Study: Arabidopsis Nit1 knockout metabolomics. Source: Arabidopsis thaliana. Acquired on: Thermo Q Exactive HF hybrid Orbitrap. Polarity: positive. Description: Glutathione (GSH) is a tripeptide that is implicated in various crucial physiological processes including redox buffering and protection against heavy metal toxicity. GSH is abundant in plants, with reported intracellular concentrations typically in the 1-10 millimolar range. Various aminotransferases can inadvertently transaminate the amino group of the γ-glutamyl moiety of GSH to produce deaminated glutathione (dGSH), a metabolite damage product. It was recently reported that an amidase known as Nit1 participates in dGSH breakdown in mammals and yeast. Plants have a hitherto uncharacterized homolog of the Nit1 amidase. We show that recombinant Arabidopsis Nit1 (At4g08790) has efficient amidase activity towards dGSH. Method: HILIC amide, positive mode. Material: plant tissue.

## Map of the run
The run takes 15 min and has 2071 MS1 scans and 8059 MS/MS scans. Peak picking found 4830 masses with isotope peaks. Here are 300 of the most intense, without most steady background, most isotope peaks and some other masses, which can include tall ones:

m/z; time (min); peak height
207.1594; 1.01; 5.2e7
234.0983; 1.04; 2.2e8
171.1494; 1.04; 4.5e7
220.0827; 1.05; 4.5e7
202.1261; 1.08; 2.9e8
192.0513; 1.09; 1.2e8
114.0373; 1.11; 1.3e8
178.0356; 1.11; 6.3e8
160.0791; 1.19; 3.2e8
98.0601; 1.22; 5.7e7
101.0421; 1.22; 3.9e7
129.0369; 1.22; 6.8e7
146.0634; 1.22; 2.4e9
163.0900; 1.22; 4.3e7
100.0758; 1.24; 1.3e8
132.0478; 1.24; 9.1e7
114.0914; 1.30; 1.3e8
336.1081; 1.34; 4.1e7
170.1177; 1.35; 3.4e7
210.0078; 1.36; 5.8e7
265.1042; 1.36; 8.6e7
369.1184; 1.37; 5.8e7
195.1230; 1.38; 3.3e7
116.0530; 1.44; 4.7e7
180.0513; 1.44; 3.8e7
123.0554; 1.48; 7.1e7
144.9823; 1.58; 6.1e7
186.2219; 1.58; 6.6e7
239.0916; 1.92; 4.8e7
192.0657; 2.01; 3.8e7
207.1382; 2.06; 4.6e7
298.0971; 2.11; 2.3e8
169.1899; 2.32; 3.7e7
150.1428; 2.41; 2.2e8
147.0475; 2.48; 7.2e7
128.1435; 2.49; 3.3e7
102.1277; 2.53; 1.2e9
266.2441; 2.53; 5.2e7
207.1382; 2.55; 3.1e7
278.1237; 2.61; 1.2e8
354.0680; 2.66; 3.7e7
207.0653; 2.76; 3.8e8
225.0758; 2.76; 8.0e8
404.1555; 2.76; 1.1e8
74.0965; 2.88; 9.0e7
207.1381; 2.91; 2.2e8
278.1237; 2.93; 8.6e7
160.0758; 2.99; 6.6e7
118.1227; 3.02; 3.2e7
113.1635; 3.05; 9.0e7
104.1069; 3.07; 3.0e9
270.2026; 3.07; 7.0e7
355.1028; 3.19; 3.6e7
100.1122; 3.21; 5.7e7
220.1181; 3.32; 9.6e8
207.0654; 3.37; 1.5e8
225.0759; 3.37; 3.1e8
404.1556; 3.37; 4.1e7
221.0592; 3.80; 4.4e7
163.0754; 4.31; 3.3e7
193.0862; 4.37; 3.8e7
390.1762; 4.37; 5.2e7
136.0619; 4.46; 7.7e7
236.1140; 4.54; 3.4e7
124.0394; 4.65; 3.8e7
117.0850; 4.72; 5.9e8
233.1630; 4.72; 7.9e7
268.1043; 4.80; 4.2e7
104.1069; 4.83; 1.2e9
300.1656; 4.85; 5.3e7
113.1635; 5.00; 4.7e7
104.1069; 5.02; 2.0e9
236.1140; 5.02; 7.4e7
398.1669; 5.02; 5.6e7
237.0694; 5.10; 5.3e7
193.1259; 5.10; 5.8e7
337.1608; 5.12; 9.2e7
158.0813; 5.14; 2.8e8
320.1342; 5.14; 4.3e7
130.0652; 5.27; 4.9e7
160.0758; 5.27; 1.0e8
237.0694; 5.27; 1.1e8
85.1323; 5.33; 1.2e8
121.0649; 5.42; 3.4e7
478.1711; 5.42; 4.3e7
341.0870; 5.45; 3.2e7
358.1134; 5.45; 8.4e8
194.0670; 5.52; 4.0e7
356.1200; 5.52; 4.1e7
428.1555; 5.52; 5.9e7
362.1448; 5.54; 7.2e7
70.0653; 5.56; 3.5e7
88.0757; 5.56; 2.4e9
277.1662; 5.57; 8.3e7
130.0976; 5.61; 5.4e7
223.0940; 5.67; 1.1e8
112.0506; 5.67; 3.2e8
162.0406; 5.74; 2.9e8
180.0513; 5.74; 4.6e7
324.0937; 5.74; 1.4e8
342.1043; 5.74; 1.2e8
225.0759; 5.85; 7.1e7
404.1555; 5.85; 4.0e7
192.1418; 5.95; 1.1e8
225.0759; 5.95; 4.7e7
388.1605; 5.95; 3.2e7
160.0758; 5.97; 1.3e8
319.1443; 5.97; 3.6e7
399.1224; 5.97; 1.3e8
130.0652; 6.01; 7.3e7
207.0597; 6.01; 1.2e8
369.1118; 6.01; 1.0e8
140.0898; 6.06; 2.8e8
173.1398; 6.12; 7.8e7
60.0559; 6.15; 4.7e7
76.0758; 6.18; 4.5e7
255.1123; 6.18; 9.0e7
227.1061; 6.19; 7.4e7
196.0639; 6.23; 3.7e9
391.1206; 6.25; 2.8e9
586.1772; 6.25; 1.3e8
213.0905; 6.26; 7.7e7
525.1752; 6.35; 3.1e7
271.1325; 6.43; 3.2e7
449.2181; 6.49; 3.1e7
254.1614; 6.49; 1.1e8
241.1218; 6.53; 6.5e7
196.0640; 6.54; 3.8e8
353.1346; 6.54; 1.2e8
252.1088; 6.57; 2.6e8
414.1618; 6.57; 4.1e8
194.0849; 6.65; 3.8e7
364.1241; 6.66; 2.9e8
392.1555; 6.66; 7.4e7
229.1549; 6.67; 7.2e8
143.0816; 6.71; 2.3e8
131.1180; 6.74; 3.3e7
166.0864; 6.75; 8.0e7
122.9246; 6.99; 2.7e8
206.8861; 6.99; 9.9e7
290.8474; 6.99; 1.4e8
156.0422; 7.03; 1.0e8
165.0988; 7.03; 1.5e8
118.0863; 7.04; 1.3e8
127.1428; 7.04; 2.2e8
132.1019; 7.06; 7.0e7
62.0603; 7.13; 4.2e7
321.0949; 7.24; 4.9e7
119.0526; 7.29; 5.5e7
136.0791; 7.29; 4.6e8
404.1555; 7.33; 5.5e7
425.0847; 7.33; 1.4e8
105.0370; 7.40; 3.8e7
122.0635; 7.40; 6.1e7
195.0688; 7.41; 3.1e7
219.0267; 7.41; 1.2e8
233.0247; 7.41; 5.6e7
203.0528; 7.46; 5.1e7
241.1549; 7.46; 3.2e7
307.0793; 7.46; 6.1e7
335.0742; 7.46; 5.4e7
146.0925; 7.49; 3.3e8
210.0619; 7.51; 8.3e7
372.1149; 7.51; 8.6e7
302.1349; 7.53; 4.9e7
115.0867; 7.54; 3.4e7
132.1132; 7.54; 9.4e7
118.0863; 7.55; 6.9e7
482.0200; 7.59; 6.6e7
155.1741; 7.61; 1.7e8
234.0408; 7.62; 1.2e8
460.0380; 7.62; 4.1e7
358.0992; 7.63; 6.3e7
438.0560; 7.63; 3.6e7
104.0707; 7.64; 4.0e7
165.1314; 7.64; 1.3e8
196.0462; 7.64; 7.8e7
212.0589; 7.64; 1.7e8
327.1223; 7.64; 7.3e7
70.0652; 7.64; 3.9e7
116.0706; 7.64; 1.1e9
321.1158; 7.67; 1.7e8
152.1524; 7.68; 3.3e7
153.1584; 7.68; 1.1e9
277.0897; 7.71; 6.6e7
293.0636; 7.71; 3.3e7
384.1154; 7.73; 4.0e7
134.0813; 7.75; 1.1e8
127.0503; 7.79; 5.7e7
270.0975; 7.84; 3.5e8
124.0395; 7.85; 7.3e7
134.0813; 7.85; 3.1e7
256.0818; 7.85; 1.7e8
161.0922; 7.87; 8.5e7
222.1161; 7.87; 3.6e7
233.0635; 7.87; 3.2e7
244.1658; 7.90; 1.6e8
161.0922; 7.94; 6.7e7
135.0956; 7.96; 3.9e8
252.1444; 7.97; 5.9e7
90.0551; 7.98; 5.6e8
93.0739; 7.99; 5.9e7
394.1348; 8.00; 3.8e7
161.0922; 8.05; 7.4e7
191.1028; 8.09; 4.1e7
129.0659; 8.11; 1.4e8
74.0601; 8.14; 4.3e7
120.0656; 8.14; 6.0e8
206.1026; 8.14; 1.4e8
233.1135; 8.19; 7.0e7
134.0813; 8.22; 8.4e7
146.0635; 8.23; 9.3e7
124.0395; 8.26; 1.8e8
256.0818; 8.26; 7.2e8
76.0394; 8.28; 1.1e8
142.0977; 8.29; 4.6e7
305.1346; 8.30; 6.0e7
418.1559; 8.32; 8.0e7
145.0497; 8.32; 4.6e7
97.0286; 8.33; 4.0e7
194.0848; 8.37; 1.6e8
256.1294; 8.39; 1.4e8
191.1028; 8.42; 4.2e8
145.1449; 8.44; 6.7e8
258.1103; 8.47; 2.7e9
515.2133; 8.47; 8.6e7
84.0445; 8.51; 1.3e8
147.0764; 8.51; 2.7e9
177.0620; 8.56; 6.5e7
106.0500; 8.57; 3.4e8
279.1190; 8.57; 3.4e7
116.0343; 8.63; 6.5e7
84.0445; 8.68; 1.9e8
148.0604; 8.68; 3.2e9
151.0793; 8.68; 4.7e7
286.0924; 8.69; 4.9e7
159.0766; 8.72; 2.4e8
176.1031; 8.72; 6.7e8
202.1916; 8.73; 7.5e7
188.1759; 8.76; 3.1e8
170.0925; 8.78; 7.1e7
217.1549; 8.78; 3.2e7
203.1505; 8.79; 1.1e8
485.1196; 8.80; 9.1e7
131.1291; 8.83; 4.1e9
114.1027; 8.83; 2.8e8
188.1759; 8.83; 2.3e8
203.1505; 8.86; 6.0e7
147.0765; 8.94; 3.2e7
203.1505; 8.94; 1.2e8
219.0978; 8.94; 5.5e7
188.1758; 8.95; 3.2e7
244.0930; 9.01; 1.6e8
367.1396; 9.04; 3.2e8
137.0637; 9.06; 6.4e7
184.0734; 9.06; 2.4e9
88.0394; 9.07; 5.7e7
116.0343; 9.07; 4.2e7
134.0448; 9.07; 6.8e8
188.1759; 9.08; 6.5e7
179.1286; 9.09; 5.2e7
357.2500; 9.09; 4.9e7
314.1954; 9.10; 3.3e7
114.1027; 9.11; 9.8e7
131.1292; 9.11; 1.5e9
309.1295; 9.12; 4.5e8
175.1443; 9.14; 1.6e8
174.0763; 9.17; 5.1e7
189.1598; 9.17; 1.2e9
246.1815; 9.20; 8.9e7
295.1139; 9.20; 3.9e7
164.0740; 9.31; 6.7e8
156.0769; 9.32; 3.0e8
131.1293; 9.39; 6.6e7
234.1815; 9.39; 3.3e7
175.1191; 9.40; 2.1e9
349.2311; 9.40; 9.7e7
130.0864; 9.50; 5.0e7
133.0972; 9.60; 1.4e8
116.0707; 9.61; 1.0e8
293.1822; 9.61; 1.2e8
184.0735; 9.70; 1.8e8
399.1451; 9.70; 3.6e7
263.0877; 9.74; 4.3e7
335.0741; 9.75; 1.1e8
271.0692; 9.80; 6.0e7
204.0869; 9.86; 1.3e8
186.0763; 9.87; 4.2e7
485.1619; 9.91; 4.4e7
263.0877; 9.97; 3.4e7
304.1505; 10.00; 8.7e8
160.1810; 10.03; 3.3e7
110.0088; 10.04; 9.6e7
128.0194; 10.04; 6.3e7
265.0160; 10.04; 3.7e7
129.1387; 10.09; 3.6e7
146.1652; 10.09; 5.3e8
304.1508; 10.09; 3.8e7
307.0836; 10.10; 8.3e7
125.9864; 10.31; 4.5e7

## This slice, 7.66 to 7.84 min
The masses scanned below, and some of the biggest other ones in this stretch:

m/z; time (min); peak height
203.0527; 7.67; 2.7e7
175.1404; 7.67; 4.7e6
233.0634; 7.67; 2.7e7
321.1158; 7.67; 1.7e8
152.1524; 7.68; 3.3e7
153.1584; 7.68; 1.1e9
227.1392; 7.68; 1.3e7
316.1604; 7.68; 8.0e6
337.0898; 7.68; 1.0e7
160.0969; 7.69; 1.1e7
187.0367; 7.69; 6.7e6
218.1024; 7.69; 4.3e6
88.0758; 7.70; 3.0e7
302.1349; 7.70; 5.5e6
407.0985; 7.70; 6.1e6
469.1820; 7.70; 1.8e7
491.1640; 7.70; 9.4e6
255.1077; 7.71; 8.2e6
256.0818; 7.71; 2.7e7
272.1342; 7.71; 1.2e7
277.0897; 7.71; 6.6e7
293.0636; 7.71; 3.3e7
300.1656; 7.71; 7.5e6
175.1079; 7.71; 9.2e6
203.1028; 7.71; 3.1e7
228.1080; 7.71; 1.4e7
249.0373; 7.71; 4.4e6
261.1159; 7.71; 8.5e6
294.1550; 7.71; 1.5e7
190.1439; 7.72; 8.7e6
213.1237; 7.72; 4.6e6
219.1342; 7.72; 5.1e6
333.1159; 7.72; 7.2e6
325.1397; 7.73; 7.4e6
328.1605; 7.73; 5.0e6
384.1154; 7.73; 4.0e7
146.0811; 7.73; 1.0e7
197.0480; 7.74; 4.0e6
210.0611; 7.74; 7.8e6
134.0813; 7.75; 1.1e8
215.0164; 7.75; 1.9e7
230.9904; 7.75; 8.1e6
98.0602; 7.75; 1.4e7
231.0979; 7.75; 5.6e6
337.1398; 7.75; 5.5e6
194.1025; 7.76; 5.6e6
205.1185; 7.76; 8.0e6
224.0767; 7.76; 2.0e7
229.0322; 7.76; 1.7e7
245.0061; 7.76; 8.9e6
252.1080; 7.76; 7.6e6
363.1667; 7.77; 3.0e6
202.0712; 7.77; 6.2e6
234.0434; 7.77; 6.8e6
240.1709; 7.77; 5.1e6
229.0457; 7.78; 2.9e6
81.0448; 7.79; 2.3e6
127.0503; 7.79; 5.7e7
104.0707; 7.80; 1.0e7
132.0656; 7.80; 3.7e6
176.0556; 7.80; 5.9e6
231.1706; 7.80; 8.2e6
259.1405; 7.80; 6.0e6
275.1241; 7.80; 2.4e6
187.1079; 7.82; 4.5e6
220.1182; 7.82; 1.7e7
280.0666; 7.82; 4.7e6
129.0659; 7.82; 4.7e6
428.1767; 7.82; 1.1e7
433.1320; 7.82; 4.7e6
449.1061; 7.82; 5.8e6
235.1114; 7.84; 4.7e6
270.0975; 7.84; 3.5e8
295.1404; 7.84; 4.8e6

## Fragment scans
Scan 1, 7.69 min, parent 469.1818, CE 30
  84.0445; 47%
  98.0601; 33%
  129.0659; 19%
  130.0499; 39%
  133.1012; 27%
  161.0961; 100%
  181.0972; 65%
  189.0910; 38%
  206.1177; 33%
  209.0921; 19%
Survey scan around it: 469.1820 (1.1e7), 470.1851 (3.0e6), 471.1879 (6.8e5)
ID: Likely formula C21H28N2O10 ([M+H]+, ion C21H29N2O10+). (p = 0.81).
Assigned peaks: 84.0445 C4H6NO+; 98.0601 C5H8NO+; 129.0659 C5H9N2O2+; 130.0499 C5H8NO3+; 133.1012 C10H13+; 161.0961 C11H13O+; 181.0972 C9H13N2O2+; 189.0910 C12H13O2+; 206.1177 C12H16NO2+; 209.0921 C10H13N2O3+

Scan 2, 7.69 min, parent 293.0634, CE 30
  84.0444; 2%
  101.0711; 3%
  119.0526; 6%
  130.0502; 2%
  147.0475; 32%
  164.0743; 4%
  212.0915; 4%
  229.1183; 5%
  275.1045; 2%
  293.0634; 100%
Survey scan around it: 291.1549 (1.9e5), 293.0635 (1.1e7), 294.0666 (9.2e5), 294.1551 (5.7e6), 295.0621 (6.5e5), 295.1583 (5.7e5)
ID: Ion formula C9H18KO8+; adduct and structure open. Another ion of the same compound would help confirm this.

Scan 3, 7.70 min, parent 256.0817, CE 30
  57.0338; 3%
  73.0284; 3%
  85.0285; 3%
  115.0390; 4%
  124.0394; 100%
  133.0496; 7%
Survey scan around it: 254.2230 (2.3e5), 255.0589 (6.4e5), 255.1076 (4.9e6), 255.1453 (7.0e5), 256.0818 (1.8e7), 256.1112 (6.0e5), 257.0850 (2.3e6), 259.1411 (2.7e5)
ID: [M]+ of C11H14NO6, probably ribosylnicotinic acid, O=C([O-])c1ccc[n+](C2OC(CO)C(O)C2O)c1. (p = 0.83).
Ranked candidates for C11H13NO6 [M]+: 83% ribosylnicotinic acid, O=C([O-])c1ccc[n+](C2OC(CO)C(O)C2O)c1; 17% none of these
Assigned peaks: 124.0394 C6H6NO2+; 133.0496 C5H9O4+

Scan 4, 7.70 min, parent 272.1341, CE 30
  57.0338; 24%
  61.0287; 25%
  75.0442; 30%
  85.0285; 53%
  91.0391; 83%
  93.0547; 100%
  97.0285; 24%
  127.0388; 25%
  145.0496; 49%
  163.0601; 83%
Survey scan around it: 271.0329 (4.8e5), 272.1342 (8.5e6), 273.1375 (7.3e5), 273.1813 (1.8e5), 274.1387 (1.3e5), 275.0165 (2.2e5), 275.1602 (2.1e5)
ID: Appears at about the same time as scan 2, and the two masses fit one molecule, C9H18O8, as [M+K]+ there and [M+NH4]+ here. [M+NH4]+ of C9H18O8; a weak lead is 2-(alpha-galactosyl)glycerol, OCC(CO)OC1OC(CO)C(O)C(O)C1O or something close to it. (p = 0.62). Class: Glycerolipids.
Assigned peaks: 57.0338 C3H5O+; 61.0287 C2H5O2+; 75.0442 C3H7O2+; 85.0285 C4H5O2+; 91.0391 C3H7O3+; 93.0547 C3H9O3+; 97.0285 C5H5O2+; 127.0388 C6H7O3+; 145.0496 C6H9O4+; 163.0601 C6H11O5+

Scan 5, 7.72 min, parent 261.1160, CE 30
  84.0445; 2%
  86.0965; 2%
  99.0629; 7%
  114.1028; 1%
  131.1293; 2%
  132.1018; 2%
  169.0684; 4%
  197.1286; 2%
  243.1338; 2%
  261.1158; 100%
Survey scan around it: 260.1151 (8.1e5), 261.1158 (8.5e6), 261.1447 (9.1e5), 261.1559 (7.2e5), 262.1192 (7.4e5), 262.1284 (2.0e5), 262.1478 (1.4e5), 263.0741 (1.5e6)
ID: Precursor loses C6H10O5 to 99.0629. Low-mass fragments fit 131.1293 C5H15N4+. No formula scored well. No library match.

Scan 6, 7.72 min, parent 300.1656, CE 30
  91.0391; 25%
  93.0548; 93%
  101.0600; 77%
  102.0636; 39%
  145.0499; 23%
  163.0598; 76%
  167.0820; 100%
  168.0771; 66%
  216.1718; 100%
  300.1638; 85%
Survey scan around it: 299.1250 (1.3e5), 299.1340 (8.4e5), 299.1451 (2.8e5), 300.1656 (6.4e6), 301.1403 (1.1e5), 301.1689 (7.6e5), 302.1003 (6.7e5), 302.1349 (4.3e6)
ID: Best ion formula, uncertain: C11H26NO8+. A better scan would help confirm this.

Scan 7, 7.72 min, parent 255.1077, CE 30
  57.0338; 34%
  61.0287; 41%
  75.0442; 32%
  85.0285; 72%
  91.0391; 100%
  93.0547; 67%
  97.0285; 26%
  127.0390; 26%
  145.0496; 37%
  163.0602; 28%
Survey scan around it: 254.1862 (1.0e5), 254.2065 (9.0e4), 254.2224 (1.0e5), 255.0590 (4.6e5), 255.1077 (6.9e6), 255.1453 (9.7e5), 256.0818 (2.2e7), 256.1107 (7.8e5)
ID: Elutes with scan 4, and the two masses fit one molecule, C9H18O8, as [M+NH4]+ there and [M+H]+ here. The ion is then C9H19O8+.
Ranked candidates for C9H18O8 [M+H]+: 45% OCC(O)COC1OC(CO)C(O)C(O)C1O; 22% 2-(alpha-galactosyl)glycerol, OCC(CO)OC1OC(CO)C(O)C(O)C1O; 5% OCC(CO)OC1(O)COC(CO)C(O)C1O; 28% none of these
Assigned peaks: 57.0338 C3H5O+; 61.0287 C2H5O2+; 75.0442 C3H7O2+; 85.0285 C4H5O2+; 91.0391 C3H7O3+; 93.0547 C3H9O3+; 97.0285 C5H5O2+; 127.0390 C6H7O3+; 145.0496 C6H9O4+; 163.0602 C6H11O5+

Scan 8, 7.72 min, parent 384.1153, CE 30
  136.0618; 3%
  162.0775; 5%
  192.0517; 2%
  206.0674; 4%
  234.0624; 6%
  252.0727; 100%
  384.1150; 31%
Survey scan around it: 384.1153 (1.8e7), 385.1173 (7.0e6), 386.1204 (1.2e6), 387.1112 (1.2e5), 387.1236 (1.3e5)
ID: S-N6-succinyladenosine, C14H17N5O8, [M+H]+, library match (level 2). SMILES C(=O)(O)C(CC(=O)O)Nc1ncnc2c1ncn2C1OC(CO)C(O)C1O. Belongs to Nucleosides, nucleotides, and analogues > Purine nucleosides.
Assigned peaks: 136.0618 C5H6N5+ protonated adenine; 162.0775 C7H8N5+; 192.0517 C7H6N5O2+; 206.0674 C8H8N5O2+; 234.0624 C9H8N5O3+; 252.0727 C9H10N5O4+; 384.1150 precursor

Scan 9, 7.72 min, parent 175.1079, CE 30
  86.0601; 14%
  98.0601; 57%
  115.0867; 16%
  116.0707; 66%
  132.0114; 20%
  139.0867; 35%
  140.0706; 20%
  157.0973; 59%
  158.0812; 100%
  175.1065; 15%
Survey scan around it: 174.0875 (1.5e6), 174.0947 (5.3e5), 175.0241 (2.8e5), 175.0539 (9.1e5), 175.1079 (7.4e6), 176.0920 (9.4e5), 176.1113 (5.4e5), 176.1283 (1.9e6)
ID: Likely formula C7H14N2O3 ([M+H]+, ion C7H15N2O3+). (p = 0.87). Class: Carboxylic acids and derivatives.
Assigned peaks: 86.0601 C4H8NO+; 98.0601 C5H8NO+; 115.0867 C5H11N2O+; 116.0707 C5H10NO2+; 139.0867 C7H11N2O+; 140.0706 C7H10NO2+; 157.0973 C7H13N2O2+; 158.0812 C7H12NO3+; 175.1065 precursor

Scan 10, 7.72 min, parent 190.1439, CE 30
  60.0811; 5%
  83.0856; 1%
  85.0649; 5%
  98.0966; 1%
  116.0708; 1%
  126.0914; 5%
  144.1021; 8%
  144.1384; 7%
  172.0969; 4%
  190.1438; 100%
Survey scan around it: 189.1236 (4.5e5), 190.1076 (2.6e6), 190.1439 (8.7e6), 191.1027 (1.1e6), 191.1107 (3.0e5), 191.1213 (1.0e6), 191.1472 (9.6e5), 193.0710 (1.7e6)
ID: Ion formula C9H20NO3+; adduct and structure open. (p = 0.99).
Assigned peaks: 60.0811 C3H10N+; 83.0856 C6H11+; 85.0649 C5H9O+; 98.0966 C6H12N+; 116.0708 C5H10NO2+; 126.0914 C7H12NO+; 144.1021 C7H14NO2+; 144.1384 C8H18NO+; 190.1438 precursor

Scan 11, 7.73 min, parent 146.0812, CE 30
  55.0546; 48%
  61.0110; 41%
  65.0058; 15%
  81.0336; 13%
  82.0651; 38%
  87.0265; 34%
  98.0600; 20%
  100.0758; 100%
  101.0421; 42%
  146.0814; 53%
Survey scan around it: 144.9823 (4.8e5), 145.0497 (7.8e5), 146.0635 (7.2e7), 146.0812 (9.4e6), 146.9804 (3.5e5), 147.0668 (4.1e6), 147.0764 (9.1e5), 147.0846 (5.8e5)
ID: [M+H]+ of C6H11NO3; a weak lead is N-Isobutyrylglycine, CC(C)C(=O)NCC(=O)O or something close to it. (p = 0.64) The spectrum may be mixed.
Ranked candidates for C6H11NO3 [M+H]+: 20% N-Isobutyrylglycine, CC(C)C(=O)NCC(=O)O; 4% O=C(O)C1CCC(O)CN1; 76% none of these
Assigned peaks: 55.0546 C4H7+; 81.0336 C5H5O+; 82.0651 C5H8N+; 98.0600 C5H8NO+; 100.0758 C5H10NO+; 146.0814 precursor

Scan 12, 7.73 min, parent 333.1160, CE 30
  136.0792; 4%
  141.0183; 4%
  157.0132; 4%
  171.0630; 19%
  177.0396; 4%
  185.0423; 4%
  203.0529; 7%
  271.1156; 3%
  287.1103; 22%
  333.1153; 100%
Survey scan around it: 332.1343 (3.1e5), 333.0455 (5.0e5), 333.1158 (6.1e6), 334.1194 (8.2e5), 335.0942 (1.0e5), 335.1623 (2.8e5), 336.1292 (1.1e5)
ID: Likely formula C12H22O9 ([M+Na]+, ion C12H22NaO9+). (p = 0.96).
Assigned peaks: 141.0183 C6H5O4+; 157.0132 C6H5O5+; 171.0630 C6H12NaO4+; 177.0396 C6H9O6+; 185.0423 C6H10NaO5+; 203.0529 C6H12NaO6+; 271.1156 C11H20NaO6+; 287.1103 C11H20NaO7+; 333.1153 precursor

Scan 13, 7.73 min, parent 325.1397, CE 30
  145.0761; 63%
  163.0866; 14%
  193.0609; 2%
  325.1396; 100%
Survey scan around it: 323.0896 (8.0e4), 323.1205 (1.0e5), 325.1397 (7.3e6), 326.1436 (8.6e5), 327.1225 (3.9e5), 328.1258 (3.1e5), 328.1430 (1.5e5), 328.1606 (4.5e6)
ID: Likely formula C15H20N2O6 ([M+H]+, ion C15H21N2O6+). (p = 0.98).
Assigned peaks: 145.0761 C9H9N2+; 163.0866 C9H11N2O+; 325.1396 precursor

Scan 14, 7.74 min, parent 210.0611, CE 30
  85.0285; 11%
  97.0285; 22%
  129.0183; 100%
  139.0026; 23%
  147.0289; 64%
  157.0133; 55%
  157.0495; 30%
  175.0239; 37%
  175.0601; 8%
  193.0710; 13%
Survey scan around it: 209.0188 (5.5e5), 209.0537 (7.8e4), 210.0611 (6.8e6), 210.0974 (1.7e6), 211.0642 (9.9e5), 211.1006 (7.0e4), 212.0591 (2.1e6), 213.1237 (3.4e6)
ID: [M+NH4]+ of C6H8O7, probably Citric acid, O=C(O)CC(O)(CC(=O)O)C(=O)O. (p = 0.89). Class: Carboxylic acids and derivatives.
Ranked candidates for C6H8O7 [M+NH4]+: 89% Citric acid, O=C(O)CC(O)(CC(=O)O)C(=O)O; 11% none of these
Assigned peaks: 85.0285 C4H5O2+; 97.0285 C5H5O2+; 129.0183 C5H5O4+; 147.0289 C5H7O5+; 157.0133 C6H5O5+; 175.0239 C6H7O6+

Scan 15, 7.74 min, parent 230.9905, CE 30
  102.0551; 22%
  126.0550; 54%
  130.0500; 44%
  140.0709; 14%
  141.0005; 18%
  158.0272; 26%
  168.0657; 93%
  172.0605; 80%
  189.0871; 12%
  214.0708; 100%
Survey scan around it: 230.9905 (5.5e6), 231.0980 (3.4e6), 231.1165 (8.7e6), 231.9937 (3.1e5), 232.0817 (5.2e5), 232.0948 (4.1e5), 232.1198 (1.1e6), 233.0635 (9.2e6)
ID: Appears at about the same time as scan 14, and the two masses fit one molecule, C6H8O7, as [M+NH4]+ there and [M+K]+ here. The ion is then C6H8KO7+.

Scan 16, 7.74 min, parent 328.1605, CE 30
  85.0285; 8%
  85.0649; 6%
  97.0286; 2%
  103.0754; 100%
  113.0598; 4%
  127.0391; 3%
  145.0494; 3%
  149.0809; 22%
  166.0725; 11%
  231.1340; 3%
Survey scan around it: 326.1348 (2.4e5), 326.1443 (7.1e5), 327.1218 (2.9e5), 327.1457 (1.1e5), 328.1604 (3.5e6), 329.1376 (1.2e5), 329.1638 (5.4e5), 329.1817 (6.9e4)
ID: Elutes with scan 12, and the two masses fit one molecule, C12H22O9, as [M+Na]+ there and [M+NH4]+ here. That would make the ion C12H26NO9+.
Assigned peaks: 85.0285 C4H5O2+; 85.0649 C5H9O+; 103.0754 C5H11O2+; 149.0809 C6H13O4+

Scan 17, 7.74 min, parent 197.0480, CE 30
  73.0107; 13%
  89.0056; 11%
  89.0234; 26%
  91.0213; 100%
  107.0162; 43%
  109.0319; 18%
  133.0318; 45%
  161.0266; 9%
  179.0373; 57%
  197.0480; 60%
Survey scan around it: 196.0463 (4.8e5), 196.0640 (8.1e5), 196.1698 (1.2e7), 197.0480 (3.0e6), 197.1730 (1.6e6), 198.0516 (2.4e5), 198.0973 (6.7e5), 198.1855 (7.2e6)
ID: Likely formula C6H12O5S ([M+H]+, ion C6H13O5S+). (p = 0.90).
Ranked candidates for C6H12O5S [M+H]+: 17% O=C(O)C(O)CSCC(O)CO (in silico); 83% none of these
Assigned peaks: 73.0107 C3H5S+; 89.0056 C3H5OS+; 89.0234 C3H5O3+; 91.0213 C3H7OS+; 107.0162 C3H7O2S+; 109.0319 C3H9O2S+; 133.0318 C5H9O2S+; 161.0266 C6H9O3S+; 179.0373 C6H11O4S+; 197.0480 precursor

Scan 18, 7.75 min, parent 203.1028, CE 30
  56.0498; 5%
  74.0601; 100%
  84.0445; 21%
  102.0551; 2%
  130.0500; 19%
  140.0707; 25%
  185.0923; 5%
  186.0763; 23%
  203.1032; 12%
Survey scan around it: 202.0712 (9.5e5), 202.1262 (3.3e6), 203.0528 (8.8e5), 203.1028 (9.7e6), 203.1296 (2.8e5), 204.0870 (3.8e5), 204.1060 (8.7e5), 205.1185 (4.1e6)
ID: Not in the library, but it fragments like Glutamylglycine (NC(CCC(=O)NCC(=O)O)C(=O)O) offset by -1.9793 = +CH2 -O. Likely C8H14N2O4, observed as [M+H]+. The scaffold is a hypothesis.
Assigned peaks: 56.0498 C3H6N+; 74.0601 C3H8NO+; 84.0445 C4H6NO+; 102.0551 C4H8NO2+; 130.0500 C5H8NO3+; 140.0707 C7H10NO2+; 186.0763 C8H12NO4+; 203.1032 precursor

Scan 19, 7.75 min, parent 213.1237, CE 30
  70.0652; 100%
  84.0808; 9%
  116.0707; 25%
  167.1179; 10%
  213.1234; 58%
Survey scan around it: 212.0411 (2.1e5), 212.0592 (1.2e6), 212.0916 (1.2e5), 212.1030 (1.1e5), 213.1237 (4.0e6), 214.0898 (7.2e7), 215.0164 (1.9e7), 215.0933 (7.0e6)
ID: Likely Pro-Pro, O=C(O)C1CCCN1C(=O)C1CCCN1 or a close isomer (C10H16N2O3, [M+H]+). (p = 0.73).
Assigned peaks: 70.0652 C4H8N+; 84.0808 C5H10N+; 116.0707 C5H10NO2+; 167.1179 C9H15N2O+; 213.1234 precursor

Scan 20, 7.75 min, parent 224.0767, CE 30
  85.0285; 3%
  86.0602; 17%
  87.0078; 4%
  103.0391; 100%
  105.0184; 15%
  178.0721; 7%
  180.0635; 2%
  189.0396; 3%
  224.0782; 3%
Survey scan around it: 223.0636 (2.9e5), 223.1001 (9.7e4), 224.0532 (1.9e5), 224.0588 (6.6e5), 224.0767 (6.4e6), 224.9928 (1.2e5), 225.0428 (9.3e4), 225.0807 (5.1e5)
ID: Likely formula C7H10O7 ([M+NH4]+, ion C7H14NO7+). (p = 0.97).
Assigned peaks: 103.0391 C4H7O3+; 105.0184 C3H5O4+; 178.0721 C6H12NO5+; 224.0782 precursor

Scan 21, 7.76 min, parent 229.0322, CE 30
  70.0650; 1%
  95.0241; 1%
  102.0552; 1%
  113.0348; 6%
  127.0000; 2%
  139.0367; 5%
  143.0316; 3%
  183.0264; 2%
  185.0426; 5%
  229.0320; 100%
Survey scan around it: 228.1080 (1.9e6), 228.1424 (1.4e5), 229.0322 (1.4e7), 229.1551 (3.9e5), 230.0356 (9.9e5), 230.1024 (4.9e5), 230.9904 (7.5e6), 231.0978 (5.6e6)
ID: Comes out with scan 20, and the two masses fit one molecule, C7H10O7, as [M+NH4]+ there and [M+Na]+ here. That would make the ion C7H10NaO7+.
Ranked candidates for C7H10O7 [M+Na]+: 13% O=C(O)CC(=O)OCCC(O)C(=O)O (in silico); 87% none of these
Assigned peaks: 127.0000 C3H4NaO4+; 139.0367 C5H8NaO3+; 143.0316 C4H8NaO4+; 183.0264 C6H8NaO5+; 185.0426 C6H10NaO5+; 229.0320 precursor

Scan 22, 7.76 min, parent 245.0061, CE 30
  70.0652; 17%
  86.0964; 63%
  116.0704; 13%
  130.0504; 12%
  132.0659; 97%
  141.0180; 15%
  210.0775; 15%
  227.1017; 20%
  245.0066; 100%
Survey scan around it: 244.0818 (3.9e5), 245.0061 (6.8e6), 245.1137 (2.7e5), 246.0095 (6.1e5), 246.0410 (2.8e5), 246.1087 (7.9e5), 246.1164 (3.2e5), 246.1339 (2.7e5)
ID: Comes out with scan 20, and the two masses fit one molecule, C7H10O7, as [M+NH4]+ there and [M+K]+ here. Going by this scan only: No formula scored well. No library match.

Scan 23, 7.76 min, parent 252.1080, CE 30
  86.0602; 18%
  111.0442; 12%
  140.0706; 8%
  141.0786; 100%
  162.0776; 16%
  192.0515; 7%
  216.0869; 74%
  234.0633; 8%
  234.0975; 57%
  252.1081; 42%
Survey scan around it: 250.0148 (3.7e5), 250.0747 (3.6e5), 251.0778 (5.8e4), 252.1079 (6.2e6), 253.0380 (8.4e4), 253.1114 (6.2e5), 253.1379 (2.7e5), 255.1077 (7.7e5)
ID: Likely formula C9H17NO7 ([M+H]+, ion C9H18NO7+). (p = 0.95).
Assigned peaks: 86.0602 C4H8NO+; 111.0442 C6H7O2+; 140.0706 C7H10NO2+; 216.0869 C9H14NO5+; 234.0975 C9H16NO6+; 252.1081 precursor

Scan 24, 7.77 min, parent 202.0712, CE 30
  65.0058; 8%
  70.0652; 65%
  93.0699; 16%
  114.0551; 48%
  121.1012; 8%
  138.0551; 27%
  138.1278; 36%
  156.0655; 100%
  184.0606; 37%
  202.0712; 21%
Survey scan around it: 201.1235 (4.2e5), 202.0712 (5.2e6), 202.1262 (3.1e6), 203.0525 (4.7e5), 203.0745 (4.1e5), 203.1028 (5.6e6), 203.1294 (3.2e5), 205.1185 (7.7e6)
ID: Likely formula C8H11NO5 ([M+H]+, ion C8H12NO5+). (p = 0.95).
Ranked candidates for C8H11NO5 [M+H]+: 22% 1-(2-carboxyacetyl)pyrrolidine-2-carboxylic acid, O=C(O)CC(=O)N1CCCC1C(=O)O; 78% none of these
Assigned peaks: 70.0652 C4H8N+; 93.0699 C7H9+; 114.0551 C5H8NO2+; 138.0551 C7H8NO2+; 156.0655 C7H10NO3+; 184.0606 C8H10NO4+; 202.0712 precursor

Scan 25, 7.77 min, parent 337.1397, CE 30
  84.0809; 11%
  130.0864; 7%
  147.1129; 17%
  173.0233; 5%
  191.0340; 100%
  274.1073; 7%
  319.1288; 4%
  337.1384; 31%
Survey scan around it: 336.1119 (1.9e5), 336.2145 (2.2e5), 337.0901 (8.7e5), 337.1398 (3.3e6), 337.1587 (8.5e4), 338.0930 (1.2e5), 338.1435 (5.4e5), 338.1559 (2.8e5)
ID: Likely formula C16H20N2O6 ([M+H]+, ion C16H21N2O6+). (p = 0.93). Class: Carboxylic acids and derivatives.
Ranked candidates for C16H20N2O6 [M+H]+: 16% NC(CCCCNC(=O)C=Cc1ccc(O)c(C(=O)O)c1)C(=O)O (in silico); 84% none of these
Assigned peaks: 84.0809 C5H10N+; 130.0864 C6H12NO2+; 147.1129 C6H15N2O2+; 191.0340 C10H7O4+; 274.1073 C15H16NO4+; 319.1288 C16H19N2O5+; 337.1384 precursor

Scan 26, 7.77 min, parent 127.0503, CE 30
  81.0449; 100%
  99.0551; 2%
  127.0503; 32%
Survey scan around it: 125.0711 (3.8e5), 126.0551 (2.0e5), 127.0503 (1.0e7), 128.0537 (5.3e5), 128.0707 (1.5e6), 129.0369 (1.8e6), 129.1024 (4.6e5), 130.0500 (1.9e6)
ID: [M+H]+ of C5H6N2O2, probably 4-imidazoleacetic acid, O=C(O)Cc1cnc[nH]1. (p = 0.79).
Ranked candidates for C5H6N2O2 [M+H]+: 79% 4-imidazoleacetic acid, O=C(O)Cc1cnc[nH]1; 21% none of these
Assigned peaks: 81.0449 C4H5N2+; 127.0503 precursor

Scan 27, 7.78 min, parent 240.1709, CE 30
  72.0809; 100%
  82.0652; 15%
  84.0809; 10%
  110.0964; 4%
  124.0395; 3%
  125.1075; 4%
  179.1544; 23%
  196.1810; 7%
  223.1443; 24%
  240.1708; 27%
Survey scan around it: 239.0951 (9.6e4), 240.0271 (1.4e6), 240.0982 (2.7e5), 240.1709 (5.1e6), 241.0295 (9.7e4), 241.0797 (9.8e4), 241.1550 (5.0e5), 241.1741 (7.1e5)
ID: Likely formula C12H21N3O2 ([M+H]+, ion C12H22N3O2+). (p = 0.99). Class: Pyrroles.
Ranked candidates for C12H21N3O2 [M+H]+: 14% NCCCCNCCCn1cccc1C(=O)O (in silico); 86% none of these
Assigned peaks: 72.0809 C4H10N+; 82.0652 C5H8N+; 84.0809 C5H10N+; 110.0964 C7H12N+; 125.1075 C7H13N2+; 179.1544 C11H19N2+; 196.1810 C11H22N3+; 223.1443 C12H19N2O2+; 240.1708 precursor

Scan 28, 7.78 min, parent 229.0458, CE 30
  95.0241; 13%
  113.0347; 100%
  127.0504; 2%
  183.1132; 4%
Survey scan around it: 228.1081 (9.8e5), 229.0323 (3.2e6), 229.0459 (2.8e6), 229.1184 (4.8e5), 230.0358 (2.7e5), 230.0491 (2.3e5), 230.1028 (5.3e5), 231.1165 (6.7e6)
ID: Best ion formula, uncertain: C8H9N2O6+. (p = 0.77) The spectrum may be mixed.
Assigned peaks: 95.0241 C4H3N2O+; 113.0347 C4H5N2O2+

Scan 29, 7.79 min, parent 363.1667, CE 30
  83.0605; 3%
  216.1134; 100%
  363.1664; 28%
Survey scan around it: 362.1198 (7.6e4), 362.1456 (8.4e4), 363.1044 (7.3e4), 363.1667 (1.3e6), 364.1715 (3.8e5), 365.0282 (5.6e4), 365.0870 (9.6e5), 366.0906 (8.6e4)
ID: Likely formula C17H22N4O5 ([M+H]+, ion C17H23N4O5+). (p = 0.81). Class: Carboxylic acids and derivatives.
Assigned peaks: 216.1134 C12H14N3O+; 363.1664 precursor

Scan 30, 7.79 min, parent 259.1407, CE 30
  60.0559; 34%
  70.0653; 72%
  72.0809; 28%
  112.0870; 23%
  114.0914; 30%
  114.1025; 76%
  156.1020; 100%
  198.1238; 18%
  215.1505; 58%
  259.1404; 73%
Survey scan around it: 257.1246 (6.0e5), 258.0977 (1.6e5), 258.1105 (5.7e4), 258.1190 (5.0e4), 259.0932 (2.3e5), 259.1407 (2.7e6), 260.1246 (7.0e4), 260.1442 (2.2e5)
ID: Likely formula C10H18N4O4 ([M+H]+, ion C10H19N4O4+). (p = 0.99). Class: Carboxylic acids and derivatives.
Assigned peaks: 70.0653 C4H8N+; 72.0809 C4H10N+; 112.0870 C5H10N3+; 114.0914 C6H12NO+; 114.1025 C5H12N3+; 156.1020 C8H14NO2+; 198.1238 C9H16N3O2+; 215.1505 C9H19N4O2+; 259.1404 precursor

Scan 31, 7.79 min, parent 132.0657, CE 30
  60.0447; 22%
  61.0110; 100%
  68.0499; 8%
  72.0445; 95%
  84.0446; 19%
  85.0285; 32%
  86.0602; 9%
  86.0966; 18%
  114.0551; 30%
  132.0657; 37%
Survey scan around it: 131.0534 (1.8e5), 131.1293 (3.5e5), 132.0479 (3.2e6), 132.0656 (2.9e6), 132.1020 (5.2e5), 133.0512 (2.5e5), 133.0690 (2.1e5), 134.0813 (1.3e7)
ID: Ion formula C5H10NO3+; adduct and structure open. (p = 1.00) The spectrum may be mixed.
Ranked candidates for C5H11NO4 [M+H-H2O]+: 24% 3-amino-5-(hydroxymethyl)oxolane-2,4-diol, NC1C(O)OC(CO)C1O; 12% 3-amino-2,4,5-trihydroxypentanal, NC(C(O)C=O)C(O)CO; 5% 2-amino-3,4,5-trihydroxypentanal, NC(C=O)C(O)C(O)CO; 5% 4-amino-4-deoxy-arabinopyranose, NC1COC(O)C(O)C1O; 3% 5-(aminomethyl)oxolane-2,3,4-triol, NCC1OC(O)C(O)C1O; 51% none of these
Assigned peaks: 60.0447 C2H6NO+; 68.0499 C4H6N+; 72.0445 C3H6NO+; 84.0446 C4H6NO+; 85.0285 C4H5O2+; 86.0602 C4H8NO+; 114.0551 C5H8NO2+; 132.0657 precursor

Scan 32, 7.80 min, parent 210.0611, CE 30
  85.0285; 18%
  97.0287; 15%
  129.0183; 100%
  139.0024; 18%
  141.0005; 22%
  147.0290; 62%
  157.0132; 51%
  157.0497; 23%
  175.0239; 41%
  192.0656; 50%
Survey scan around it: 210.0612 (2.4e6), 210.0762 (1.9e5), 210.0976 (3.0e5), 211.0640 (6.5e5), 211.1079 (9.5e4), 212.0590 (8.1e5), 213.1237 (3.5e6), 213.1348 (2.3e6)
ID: Precursor loses H2O + NH3 to 175.0239. Low-mass fragments fit 157.0497 C7H9O4+, 147.0290 C5H7O5+. No formula scored well. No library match.

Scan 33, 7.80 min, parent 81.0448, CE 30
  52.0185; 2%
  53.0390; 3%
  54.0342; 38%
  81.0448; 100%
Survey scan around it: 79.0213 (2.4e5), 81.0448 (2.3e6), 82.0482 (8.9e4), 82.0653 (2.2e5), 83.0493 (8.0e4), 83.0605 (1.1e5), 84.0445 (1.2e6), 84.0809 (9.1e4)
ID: Appears at about the same time as scan 26, whose fragments include this mass, so it may be a piece formed before the scan. Going by this scan only: Ion formula C4H5N2+; adduct and structure open. Possibly formed in the source. (p = 1.00).
Assigned peaks: 52.0185 C3H2N+; 54.0342 C3H4N+; 81.0448 precursor

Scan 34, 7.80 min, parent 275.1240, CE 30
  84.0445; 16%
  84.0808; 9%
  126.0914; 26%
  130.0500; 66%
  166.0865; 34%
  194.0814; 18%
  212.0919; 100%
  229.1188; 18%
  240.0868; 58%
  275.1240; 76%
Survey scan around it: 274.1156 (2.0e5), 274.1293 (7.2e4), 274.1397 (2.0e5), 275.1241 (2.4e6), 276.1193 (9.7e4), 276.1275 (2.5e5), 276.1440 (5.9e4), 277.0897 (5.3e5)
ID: Likely formula C11H18N2O6 ([M+H]+, ion C11H19N2O6+). (p = 0.89). Class: Carboxylic acids and derivatives.
Assigned peaks: 84.0445 C4H6NO+; 84.0808 C5H10N+; 126.0914 C7H12NO+; 130.0500 C5H8NO3+; 166.0865 C9H12NO2+; 194.0814 C10H12NO3+; 212.0919 C10H14NO4+; 229.1188 C10H17N2O4+; 240.0868 C11H14NO5+; 275.1240 precursor

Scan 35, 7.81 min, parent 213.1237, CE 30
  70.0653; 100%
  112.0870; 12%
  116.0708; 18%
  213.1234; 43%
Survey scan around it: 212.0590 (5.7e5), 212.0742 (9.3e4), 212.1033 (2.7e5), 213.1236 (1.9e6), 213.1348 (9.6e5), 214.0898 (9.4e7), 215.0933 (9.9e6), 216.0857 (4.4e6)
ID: Best ion formula, uncertain: C10H17N2O3+. (p = 0.83). Class: Carboxylic acids and derivatives.
Ranked candidates for C10H16N2O3 [M+H]+: 37% Pro-Pro, O=C(O)C1CCCN1C(=O)C1CCCN1; 63% none of these
Assigned peaks: 70.0653 C4H8N+; 116.0708 C5H10NO2+; 213.1234 precursor

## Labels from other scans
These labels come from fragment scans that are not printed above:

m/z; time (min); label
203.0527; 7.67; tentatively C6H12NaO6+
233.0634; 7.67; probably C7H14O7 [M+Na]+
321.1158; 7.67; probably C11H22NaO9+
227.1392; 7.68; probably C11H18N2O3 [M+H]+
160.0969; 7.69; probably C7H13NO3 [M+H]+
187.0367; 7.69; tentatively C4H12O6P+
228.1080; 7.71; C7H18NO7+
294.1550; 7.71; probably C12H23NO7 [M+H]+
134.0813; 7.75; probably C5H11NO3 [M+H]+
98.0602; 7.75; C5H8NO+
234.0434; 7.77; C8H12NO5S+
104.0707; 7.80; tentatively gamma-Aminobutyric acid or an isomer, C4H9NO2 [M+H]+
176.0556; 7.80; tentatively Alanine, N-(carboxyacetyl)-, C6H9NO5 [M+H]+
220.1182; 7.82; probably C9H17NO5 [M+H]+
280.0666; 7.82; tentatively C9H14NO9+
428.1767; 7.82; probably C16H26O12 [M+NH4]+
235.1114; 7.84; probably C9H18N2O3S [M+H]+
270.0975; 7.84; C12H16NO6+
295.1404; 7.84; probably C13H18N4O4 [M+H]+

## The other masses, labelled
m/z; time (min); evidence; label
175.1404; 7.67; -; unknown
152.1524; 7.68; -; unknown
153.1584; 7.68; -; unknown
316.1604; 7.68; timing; probably [M+NH4]+ of the molecule that gives 321.1158 (C11H22O9)
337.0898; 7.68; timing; probably [M+K]+ of the molecule that gives 321.1158 (C11H22O9)
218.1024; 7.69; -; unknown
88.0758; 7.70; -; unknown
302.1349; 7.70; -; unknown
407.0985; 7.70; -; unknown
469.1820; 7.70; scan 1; probably C21H28N2O10 [M+H]+
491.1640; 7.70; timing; probably [M+Na]+ of the molecule that gives 469.1820 (C21H28N2O10)
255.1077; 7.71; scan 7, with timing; probably [M+H]+ of the molecule that gives 272.1342 (tentatively 2-(alpha-galactosyl)glycerol or an isomer)
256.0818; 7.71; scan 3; likely ribosylnicotinic acid, C11H14NO6 [M]+
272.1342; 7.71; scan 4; tentatively 2-(alpha-galactosyl)glycerol or an isomer, C9H18O8 [M+NH4]+
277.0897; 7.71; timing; probably [M+Na]+ of the molecule that gives 272.1342 (tentatively 2-(alpha-galactosyl)glycerol or an isomer)
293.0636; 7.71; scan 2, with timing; probably [M+K]+ of the molecule that gives 272.1342 (tentatively 2-(alpha-galactosyl)glycerol or an isomer)
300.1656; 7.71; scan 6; tentatively C11H26NO8+
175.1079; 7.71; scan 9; probably C7H14N2O3 [M+H]+
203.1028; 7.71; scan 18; probably C8H14N2O4 [M+H]+
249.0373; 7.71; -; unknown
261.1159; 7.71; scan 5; unknown
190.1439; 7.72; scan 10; C9H20NO3+
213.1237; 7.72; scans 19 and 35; likely Pro-Pro or an isomer, C10H16N2O3 [M+H]+
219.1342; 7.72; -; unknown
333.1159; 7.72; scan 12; probably C12H22O9 [M+Na]+
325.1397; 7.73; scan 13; probably C15H20N2O6 [M+H]+
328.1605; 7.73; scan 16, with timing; probably [M+NH4]+ of the molecule that gives 333.1159 (C12H22O9)
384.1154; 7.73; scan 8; putatively S-N6-succinyladenosine, C14H17N5O8 [M+H]+
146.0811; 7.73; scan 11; tentatively N-Isobutyrylglycine or an isomer, C6H11NO3 [M+H]+ (the spectrum may be mixed)
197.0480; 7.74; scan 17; probably C6H12O5S [M+H]+
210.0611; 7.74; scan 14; likely Citric acid, C6H8O7 [M+NH4]+
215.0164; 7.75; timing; probably [M+Na]+ of the molecule that gives 210.0611 (likely Citric acid)
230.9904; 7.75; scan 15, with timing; probably [M+K]+ of the molecule that gives 210.0611 (likely Citric acid)
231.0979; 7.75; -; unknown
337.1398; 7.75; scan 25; probably C16H20N2O6 [M+H]+
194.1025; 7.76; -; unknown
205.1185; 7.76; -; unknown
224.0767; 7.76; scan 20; probably C7H10O7 [M+NH4]+
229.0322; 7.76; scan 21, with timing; probably [M+Na]+ of the molecule that gives 224.0767 (C7H10O7)
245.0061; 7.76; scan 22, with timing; probably [M+K]+ of the molecule that gives 224.0767 (C7H10O7)
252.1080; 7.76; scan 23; probably C9H17NO7 [M+H]+
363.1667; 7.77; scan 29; probably C17H22N4O5 [M+H]+
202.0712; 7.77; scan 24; probably C8H11NO5 [M+H]+
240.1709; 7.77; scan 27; probably C12H21N3O2 [M+H]+
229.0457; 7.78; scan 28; tentatively C8H9N2O6+ (the spectrum may be mixed)
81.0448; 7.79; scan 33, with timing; C4H5N2+, probably an in-source fragment of the molecule that gives 127.0503 (likely 4-imidazoleacetic acid)
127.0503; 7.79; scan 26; likely 4-imidazoleacetic acid, C5H6N2O2 [M+H]+
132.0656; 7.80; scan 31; C5H10NO3+ (the spectrum may be mixed)
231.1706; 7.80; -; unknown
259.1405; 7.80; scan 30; probably C10H18N4O4 [M+H]+
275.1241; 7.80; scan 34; probably C11H18N2O6 [M+H]+
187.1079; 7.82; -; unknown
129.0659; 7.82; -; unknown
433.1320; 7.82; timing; probably [M+Na]+ of the molecule that gives 428.1767 (C16H26O12)
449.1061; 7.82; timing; probably [M+K]+ of the molecule that gives 428.1767 (C16H26O12)

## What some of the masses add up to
- At 7.67 min, 3 masses probably come from one molecule, C11H22O9: 321.1158 [M+Na]+, 316.1604 [M+NH4]+ and 337.0898 [M+K]+.
- At 7.70 min, 2 masses probably come from one molecule, C21H28N2O10: 469.1820 [M+H]+ and 491.1640 [M+Na]+.
- At 7.71 min, 4 masses probably come from one molecule, tentatively 2-(alpha-galactosyl)glycerol or an isomer (C9H18O8): 272.1342 [M+NH4]+, 255.1077 [M+H]+, 277.0897 [M+Na]+ and 293.0636 [M+K]+.
- At 7.72 min, 2 masses probably come from one molecule, C12H22O9: 333.1159 [M+Na]+ and 328.1605 [M+NH4]+.
- At 7.74 min, 3 masses probably come from one molecule, likely Citric acid (C6H8O7): 210.0611 [M+NH4]+, 215.0164 [M+Na]+ and 230.9904 [M+K]+.
- At 7.76 min, 3 masses probably come from one molecule, C7H10O7: 224.0767 [M+NH4]+, 229.0322 [M+Na]+ and 245.0061 [M+K]+.
- At 7.79 min, 2 masses probably come from one molecule, likely 4-imidazoleacetic acid (C5H6N2O2): 127.0503 [M+H]+ and 81.0448 fragment.
- At 7.82 min, 3 masses probably come from one molecule, C16H26O12: 428.1767 [M+NH4]+, 433.1320 [M+Na]+ and 449.1061 [M+K]+.